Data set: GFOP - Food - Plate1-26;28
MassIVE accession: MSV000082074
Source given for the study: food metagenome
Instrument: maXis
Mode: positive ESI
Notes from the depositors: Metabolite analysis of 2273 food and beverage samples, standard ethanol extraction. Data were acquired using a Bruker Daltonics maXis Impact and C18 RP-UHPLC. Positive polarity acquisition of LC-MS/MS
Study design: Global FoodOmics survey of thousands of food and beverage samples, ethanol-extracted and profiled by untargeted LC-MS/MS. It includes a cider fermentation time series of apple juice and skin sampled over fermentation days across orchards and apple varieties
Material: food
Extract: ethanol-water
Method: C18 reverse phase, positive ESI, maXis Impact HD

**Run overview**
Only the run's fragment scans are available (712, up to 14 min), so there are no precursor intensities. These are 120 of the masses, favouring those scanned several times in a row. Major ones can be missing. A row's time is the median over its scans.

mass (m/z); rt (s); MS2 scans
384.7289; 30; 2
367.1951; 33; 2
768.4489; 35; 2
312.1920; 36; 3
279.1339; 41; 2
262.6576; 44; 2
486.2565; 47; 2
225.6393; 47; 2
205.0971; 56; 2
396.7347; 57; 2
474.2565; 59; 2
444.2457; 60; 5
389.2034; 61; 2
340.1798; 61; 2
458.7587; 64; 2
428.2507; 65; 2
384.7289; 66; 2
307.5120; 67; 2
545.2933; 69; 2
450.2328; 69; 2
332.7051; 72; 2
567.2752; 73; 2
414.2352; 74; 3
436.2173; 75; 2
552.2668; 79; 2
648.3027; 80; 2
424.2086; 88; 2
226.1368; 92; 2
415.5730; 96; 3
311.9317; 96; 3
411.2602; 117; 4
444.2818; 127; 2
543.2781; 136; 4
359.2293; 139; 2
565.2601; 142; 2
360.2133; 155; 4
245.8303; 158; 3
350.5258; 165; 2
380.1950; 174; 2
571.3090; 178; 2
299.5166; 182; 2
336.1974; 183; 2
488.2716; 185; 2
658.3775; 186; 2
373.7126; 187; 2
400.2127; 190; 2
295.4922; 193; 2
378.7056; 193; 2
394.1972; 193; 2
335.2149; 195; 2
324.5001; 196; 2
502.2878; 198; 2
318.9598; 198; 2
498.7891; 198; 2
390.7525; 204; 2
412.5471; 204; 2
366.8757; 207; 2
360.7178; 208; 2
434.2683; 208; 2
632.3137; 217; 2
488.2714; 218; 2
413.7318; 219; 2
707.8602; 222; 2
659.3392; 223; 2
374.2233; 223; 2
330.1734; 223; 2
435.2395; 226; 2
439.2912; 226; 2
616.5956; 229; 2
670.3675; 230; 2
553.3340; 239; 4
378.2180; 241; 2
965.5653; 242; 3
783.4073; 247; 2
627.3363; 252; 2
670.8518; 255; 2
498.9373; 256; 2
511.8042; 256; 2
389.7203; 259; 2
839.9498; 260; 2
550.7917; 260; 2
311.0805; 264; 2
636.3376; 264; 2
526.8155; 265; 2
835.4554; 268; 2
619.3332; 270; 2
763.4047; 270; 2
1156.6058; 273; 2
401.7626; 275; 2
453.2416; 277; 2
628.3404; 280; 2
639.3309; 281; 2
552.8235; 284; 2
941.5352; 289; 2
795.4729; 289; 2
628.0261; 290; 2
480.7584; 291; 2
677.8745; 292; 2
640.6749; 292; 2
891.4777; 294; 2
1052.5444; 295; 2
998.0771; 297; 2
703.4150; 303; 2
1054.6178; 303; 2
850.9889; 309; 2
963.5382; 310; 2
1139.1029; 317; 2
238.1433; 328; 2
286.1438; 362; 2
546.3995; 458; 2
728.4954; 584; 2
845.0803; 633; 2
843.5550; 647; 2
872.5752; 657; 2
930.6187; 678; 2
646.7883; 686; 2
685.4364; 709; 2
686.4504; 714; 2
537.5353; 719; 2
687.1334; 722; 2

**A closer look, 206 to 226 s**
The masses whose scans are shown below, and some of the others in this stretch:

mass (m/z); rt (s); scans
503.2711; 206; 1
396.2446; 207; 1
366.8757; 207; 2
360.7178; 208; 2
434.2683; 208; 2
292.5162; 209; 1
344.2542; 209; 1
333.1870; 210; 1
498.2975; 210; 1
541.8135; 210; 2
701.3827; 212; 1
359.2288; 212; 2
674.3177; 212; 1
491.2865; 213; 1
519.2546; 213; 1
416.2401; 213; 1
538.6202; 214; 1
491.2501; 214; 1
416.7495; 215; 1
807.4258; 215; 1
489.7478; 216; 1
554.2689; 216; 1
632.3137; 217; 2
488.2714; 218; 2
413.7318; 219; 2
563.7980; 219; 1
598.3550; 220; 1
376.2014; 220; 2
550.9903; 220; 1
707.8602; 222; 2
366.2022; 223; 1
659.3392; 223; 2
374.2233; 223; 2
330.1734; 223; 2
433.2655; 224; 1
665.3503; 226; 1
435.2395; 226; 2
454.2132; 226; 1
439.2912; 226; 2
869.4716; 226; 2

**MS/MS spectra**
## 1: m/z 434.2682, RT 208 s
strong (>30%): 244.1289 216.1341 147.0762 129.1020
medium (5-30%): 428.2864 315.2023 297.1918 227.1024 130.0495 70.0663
Fragments with one fitting formula: 147.0762 C5H11N2O3+, 130.0495 C5H8NO3+. No confident formula. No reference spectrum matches.

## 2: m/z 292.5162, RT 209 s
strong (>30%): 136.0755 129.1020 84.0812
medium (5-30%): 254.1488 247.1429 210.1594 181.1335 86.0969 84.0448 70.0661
Fragments with one fitting formula: 86.0969 C5H12N+, 84.0812 C5H10N+, 84.0448 C4H6NO+, 70.0661 C4H8N+. No confident formula. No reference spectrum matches.

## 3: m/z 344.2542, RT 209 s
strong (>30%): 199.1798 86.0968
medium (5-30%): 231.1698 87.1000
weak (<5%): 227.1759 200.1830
Ion C17H34N3O4+, likely [M+H]+ of C17H33N3O4; structure open. Confidence 0.99.
Assigned peaks:
  231.1698 = C11H23N2O3+
  227.1759 = C12H23N2O2+
  199.1798 = C11H23N2O+
  86.0968 = C5H12N+
Ranked candidates for C17H33N3O4 [M+H]+:
  Ile-Ile-Val, CCC(C)C(N)C(=O)NC(C(=O)NC(C(=O)O)C(C)C)C(C)CC: 18%
  Leu-Ile-Val, CCC(C)C(NC(=O)C(N)CC(C)C)C(=O)NC(C(=O)O)C(C)C: 7%
  Ile-Leu-Val, CCC(C)C(N)C(=O)NC(CC(C)C)C(=O)NC(C(=O)O)C(C)C: 7%
  Leu-Leu-Val, CC(C)CC(N)C(=O)NC(CC(C)C)C(=O)NC(C(=O)O)C(C)C: 5%
  other: 63%

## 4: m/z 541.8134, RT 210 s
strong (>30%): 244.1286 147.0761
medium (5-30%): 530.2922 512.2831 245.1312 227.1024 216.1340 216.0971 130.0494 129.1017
Fragments with one fitting formula: 147.0761 C5H11N2O3+, 130.0494 C5H8NO3+. No confident formula. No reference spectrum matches.

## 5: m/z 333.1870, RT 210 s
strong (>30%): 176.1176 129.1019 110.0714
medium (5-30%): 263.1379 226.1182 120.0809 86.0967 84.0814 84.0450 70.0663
Fragments with one fitting formula: 120.0809 C8H10N+, 86.0967 C5H12N+, 84.0814 C5H10N+, 84.0450 C4H6NO+. No confident formula. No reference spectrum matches.

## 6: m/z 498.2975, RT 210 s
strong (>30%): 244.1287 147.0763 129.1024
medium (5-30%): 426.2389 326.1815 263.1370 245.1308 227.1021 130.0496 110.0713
Fragments with one fitting formula: 130.0496 C5H8NO3+. No confident formula. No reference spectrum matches.

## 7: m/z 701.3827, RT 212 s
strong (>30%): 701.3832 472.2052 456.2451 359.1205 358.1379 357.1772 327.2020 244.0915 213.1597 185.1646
Ion C30H53N8O11+, likely [M+H]+ of C30H52N8O11; structure open. Confidence 0.98.
Assigned peaks:
  701.3832 = C30H53N8O11+ precursor
  472.2052 = C19H30N5O9+
  244.0915 = C9H14N3O5+
  213.1597 = C11H21N2O2+
  185.1646 = C10H21N2O+

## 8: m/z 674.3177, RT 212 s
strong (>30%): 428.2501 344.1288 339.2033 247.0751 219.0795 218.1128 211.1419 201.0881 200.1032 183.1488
No confident formula. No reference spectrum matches.

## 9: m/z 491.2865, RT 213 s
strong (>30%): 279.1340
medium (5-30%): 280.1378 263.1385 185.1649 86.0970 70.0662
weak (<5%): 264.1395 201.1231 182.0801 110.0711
Tentative composition C25H39N4O6+. Confidence 0.61.
Assigned peaks:
  279.1340 = C14H19N2O4+
  263.1385 = C14H19N2O3+
  185.1649 = C10H21N2O+
  182.0801 = C9H12NO3+
  86.0970 = C5H12N+
  70.0662 = C4H8N+

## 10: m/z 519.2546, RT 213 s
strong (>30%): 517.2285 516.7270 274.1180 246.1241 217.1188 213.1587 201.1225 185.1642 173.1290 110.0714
No confident formula. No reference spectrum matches.

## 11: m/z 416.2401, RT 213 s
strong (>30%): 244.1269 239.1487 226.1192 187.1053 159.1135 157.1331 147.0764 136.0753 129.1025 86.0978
No confident formula. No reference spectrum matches.

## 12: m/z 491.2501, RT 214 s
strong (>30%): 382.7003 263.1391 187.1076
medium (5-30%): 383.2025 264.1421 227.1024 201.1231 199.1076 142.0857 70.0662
Ion C24H35N4O7+, likely [M+H]+ of C24H34N4O7; structure open. A better scan would help confirm this. Confidence 0.84.
Assigned peaks:
  383.2025 = C18H29N3O6+•
  263.1391 = C14H19N2O3+
  227.1024 = C10H15N2O4+
  201.1231 = C9H17N2O3+
  199.1076 = C9H15N2O3+
  187.1076 = C8H15N2O3+
  142.0857 = C7H12NO2+
Ranked candidates for C24H34N4O7 [M+H]+:
  CC(C)C(N)C(=O)NC(CCC(=O)O)C(=O)N1CCCC1C(=O)NC(Cc1ccccc1)C(=O)O (in silico): 17%
  other: 83%

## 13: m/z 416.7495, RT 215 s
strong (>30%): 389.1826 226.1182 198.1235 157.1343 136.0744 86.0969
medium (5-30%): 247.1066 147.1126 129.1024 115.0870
Fragments with one fitting formula: 157.1343 C8H17N2O+, 147.1126 C6H15N2O2+, 115.0870 C5H11N2O+, 86.0969 C5H12N+. No confident formula. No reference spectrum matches.

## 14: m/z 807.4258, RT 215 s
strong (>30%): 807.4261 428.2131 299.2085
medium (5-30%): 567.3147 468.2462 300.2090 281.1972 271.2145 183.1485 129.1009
No confident formula. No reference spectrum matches.

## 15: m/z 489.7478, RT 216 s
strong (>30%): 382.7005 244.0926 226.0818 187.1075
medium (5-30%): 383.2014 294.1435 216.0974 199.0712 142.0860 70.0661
Fragments with one fitting formula: 70.0661 C4H8N+. No confident formula. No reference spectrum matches.

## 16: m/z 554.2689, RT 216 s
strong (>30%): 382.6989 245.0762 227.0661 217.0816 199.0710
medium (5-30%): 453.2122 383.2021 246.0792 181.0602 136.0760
Fragments with one fitting formula: 136.0760 C8H10NO+. No confident formula. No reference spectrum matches.

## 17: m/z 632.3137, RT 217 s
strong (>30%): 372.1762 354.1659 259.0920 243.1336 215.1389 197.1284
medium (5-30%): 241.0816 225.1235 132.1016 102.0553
Ion C27H46N5O12+, likely [M+H]+ of C27H45N5O12; structure open. Confidence 0.99.
Assigned peaks:
  372.1762 = C16H26N3O7+
  354.1659 = C16H24N3O6+
  259.0920 = C10H15N2O6+
  243.1336 = C11H19N2O4+
  241.0816 = C10H13N2O5+
  225.1235 = C11H17N2O3+
  215.1389 = C10H19N2O3+
  197.1284 = C10H17N2O2+
  132.1016 = C6H14NO2+
  102.0553 = C4H8NO2+

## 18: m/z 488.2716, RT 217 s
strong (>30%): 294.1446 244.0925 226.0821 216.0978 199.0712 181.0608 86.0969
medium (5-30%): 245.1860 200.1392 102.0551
Ion C21H38N5O8+, likely [M+H]+ of C21H37N5O8; structure open. Confidence 1.00. Class: Polypeptides.
Assigned peaks:
  294.1446 = C14H20N3O4+
  245.1860 = C12H25N2O3+
  244.0925 = C9H14N3O5+
  226.0821 = C9H12N3O4+
  216.0978 = C8H14N3O4+
  200.1392 = C9H18N3O2+
  199.0712 = C8H11N2O4+
  181.0608 = C8H9N2O3+
  102.0551 = C4H8NO2+
  86.0969 = C5H12N+
Ranked candidates for C21H37N5O8 [M+H]+:
  CC(C)CC(NC(=O)C(CC(C)C)NC(=O)C(CC(N)=O)NC(=O)C(N)CCC(=O)O)C(=O)O (in silico): 6%
  CCC(C)C(NC(=O)C(CC(N)=O)NC(=O)C(N)CCC(=O)O)C(=O)NC(CC(C)C)C(=O)O (in silico): 5%
  CCC(C)C(NC(=O)C(CC(C)C)NC(=O)C(CC(N)=O)NC(=O)C(N)CCC(=O)O)C(=O)O (in silico): 3%
  other: 86%

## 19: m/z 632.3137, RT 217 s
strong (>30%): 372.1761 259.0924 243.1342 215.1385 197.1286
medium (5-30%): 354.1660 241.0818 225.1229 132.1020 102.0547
Ion C27H46N5O12+, likely [M+H]+ of C27H45N5O12; structure open. Confidence 0.99.
Assigned peaks:
  372.1761 = C16H26N3O7+
  354.1660 = C16H24N3O6+
  259.0924 = C10H15N2O6+
  243.1342 = C11H19N2O4+
  241.0818 = C10H13N2O5+
  225.1229 = C11H17N2O3+
  215.1385 = C10H19N2O3+
  197.1286 = C10H17N2O2+
  132.1020 = C6H14NO2+
  102.0547 = C4H8NO2+

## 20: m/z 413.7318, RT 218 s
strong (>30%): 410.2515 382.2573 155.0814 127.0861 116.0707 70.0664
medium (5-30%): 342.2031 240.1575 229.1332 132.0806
Fragments with one fitting formula: 132.0806 C9H10N+, 116.0707 C5H10NO2+. No confident formula. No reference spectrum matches.

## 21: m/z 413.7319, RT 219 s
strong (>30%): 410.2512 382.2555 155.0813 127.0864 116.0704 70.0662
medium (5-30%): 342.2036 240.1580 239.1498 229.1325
Fragments with one fitting formula: 116.0704 C5H10NO2+. No confident formula. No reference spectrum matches.

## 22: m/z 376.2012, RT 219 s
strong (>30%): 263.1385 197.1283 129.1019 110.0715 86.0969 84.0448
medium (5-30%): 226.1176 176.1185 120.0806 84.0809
Fragments with one fitting formula: 120.0806 C8H10N+, 86.0969 C5H12N+, 84.0809 C5H10N+, 84.0448 C4H6NO+. No confident formula. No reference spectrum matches.

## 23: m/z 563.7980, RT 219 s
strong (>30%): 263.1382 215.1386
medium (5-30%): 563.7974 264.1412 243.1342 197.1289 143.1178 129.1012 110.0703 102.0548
Fragments with one fitting formula: 102.0548 C4H8NO2+. No confident formula. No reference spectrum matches.

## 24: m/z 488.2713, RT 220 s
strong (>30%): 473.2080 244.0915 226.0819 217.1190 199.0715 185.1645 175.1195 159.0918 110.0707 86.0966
Ion C21H38N5O8+, likely [M+H]+ of C21H37N5O8; structure open. Confidence 0.91.
Assigned peaks:
  244.0915 = C9H14N3O5+
  226.0819 = C9H12N3O4+
  217.1190 = C9H17N2O4+
  199.0715 = C8H11N2O4+
  185.1645 = C10H21N2O+
  175.1195 = C6H15N4O2+
  159.0918 = C10H11N2+
  110.0707 = C5H8N3+
  86.0966 = C5H12N+

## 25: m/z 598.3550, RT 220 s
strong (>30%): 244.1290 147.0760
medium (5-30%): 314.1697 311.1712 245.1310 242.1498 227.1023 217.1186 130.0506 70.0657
Tentative composition C27H48N7O8+. Confidence 0.67.
Assigned peaks:
  314.1697 = C14H24N3O5+
  242.1498 = C11H20N3O3+
  147.0760 = C5H11N2O3+
  130.0506 = C5H8NO3+
  70.0657 = C4H8N+

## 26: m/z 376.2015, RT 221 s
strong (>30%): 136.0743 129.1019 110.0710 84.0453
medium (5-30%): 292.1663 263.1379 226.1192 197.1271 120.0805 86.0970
Fragments with one fitting formula: 120.0805 C8H10N+, 86.0970 C5H12N+, 84.0453 C4H6NO+. No confident formula. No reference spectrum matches.

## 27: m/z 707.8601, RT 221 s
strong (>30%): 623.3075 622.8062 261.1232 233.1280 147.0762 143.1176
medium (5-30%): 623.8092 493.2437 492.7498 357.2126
Fragments with one fitting formula: 147.0762 C5H11N2O3+. No confident formula. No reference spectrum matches.

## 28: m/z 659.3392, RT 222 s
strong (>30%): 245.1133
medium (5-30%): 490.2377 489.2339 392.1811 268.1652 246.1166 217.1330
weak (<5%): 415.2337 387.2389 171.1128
[M+H]+ of C32H46N6O9; probably CC(NC(=O)C(N)C(C)C)C(=O)N1CCCC1C(=O)NC(Cc1ccccc1)C(=O)N1CCCC1C(=O)NC(CCC(=O)O)C(=O)O or a near isomer. Confidence 0.80.
Assigned peaks:
  489.2339 = C24H33N4O7+
  392.1811 = C19H26N3O6+
  268.1652 = C13H22N3O3+
  217.1330 = C13H17N2O+
  171.1128 = C8H15N2O2+

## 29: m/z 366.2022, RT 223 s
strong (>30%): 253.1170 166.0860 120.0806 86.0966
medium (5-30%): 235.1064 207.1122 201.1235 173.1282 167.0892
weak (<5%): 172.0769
Ion C18H28N3O5+, likely [M+H]+ of C18H27N3O5; structure open. Confidence 0.95. Class: Polypeptides.
Assigned peaks:
  253.1170 = C12H17N2O4+
  235.1064 = C12H15N2O3+
  207.1122 = C11H15N2O2+
  201.1235 = C9H17N2O3+
  173.1282 = C8H17N2O2+
  166.0860 = C9H12NO2+
  120.0806 = C8H10N+
  86.0966 = C5H12N+
Ranked candidates for C18H27N3O5 [M+H]+:
  Ile-Ser-Phe, CCC(C)C(N)C(=O)NC(CO)C(=O)NC(Cc1ccccc1)C(=O)O: 50%
  Leu-Ser-Phe, CC(C)CC(N)C(=O)NC(CO)C(=O)NC(Cc1ccccc1)C(=O)O: 12%
  other: 38%

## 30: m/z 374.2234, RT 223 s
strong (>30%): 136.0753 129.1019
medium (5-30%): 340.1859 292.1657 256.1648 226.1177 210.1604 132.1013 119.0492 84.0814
Fragments with one fitting formula: 84.0814 C5H10N+. No confident formula. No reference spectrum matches.

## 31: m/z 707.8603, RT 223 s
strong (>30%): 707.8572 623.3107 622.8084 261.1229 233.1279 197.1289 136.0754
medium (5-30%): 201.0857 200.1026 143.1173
No confident formula. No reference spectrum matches.

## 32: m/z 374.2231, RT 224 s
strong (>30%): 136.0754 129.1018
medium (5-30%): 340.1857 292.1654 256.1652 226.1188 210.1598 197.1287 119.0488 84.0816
Fragments with one fitting formula: 84.0816 C5H10N+. No confident formula. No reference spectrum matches.

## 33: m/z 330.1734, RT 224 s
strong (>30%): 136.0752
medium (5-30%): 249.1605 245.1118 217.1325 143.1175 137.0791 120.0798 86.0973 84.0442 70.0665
Fragments with one fitting formula: 86.0973 C5H12N+, 84.0442 C4H6NO+. No confident formula. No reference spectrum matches.

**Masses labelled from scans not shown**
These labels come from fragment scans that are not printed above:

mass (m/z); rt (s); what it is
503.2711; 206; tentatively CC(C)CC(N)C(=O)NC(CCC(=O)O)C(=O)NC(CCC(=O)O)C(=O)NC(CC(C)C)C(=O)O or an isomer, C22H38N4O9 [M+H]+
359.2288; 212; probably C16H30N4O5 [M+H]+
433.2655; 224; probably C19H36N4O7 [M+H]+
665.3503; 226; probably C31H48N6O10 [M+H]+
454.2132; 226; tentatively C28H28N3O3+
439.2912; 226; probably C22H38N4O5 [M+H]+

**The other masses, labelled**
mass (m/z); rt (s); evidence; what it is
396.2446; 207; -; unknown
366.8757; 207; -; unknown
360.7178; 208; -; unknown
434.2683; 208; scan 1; unknown
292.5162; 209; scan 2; unknown
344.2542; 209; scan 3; probably C17H33N3O4 [M+H]+
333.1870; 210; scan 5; unknown
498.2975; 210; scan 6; unknown
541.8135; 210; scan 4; unknown
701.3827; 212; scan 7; probably C30H52N8O11 [M+H]+
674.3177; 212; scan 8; unknown
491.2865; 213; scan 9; tentatively C25H39N4O6+
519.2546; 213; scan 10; unknown
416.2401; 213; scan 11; unknown
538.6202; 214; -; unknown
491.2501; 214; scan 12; probably C24H34N4O7 [M+H]+
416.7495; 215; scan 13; unknown
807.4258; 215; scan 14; unknown
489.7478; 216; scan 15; unknown
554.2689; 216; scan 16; unknown
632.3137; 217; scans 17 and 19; probably C27H45N5O12 [M+H]+
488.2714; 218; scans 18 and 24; probably C21H37N5O8 [M+H]+
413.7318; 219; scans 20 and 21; unknown
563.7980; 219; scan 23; unknown
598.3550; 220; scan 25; tentatively C27H48N7O8+
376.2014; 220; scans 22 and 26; unknown
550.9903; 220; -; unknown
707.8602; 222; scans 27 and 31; unknown
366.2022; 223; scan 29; probably C18H27N3O5 [M+H]+
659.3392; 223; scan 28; likely CC(NC(=O)C(N)C(C)C)C(=O)N1CCCC1C(=O)NC(Cc1ccccc1)C(=O)N1CCCC1C(=O)NC(CCC(=O)O)C(=O)O or an isomer, C32H46N6O9 [M+H]+
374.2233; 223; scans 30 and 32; unknown
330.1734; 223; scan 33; unknown
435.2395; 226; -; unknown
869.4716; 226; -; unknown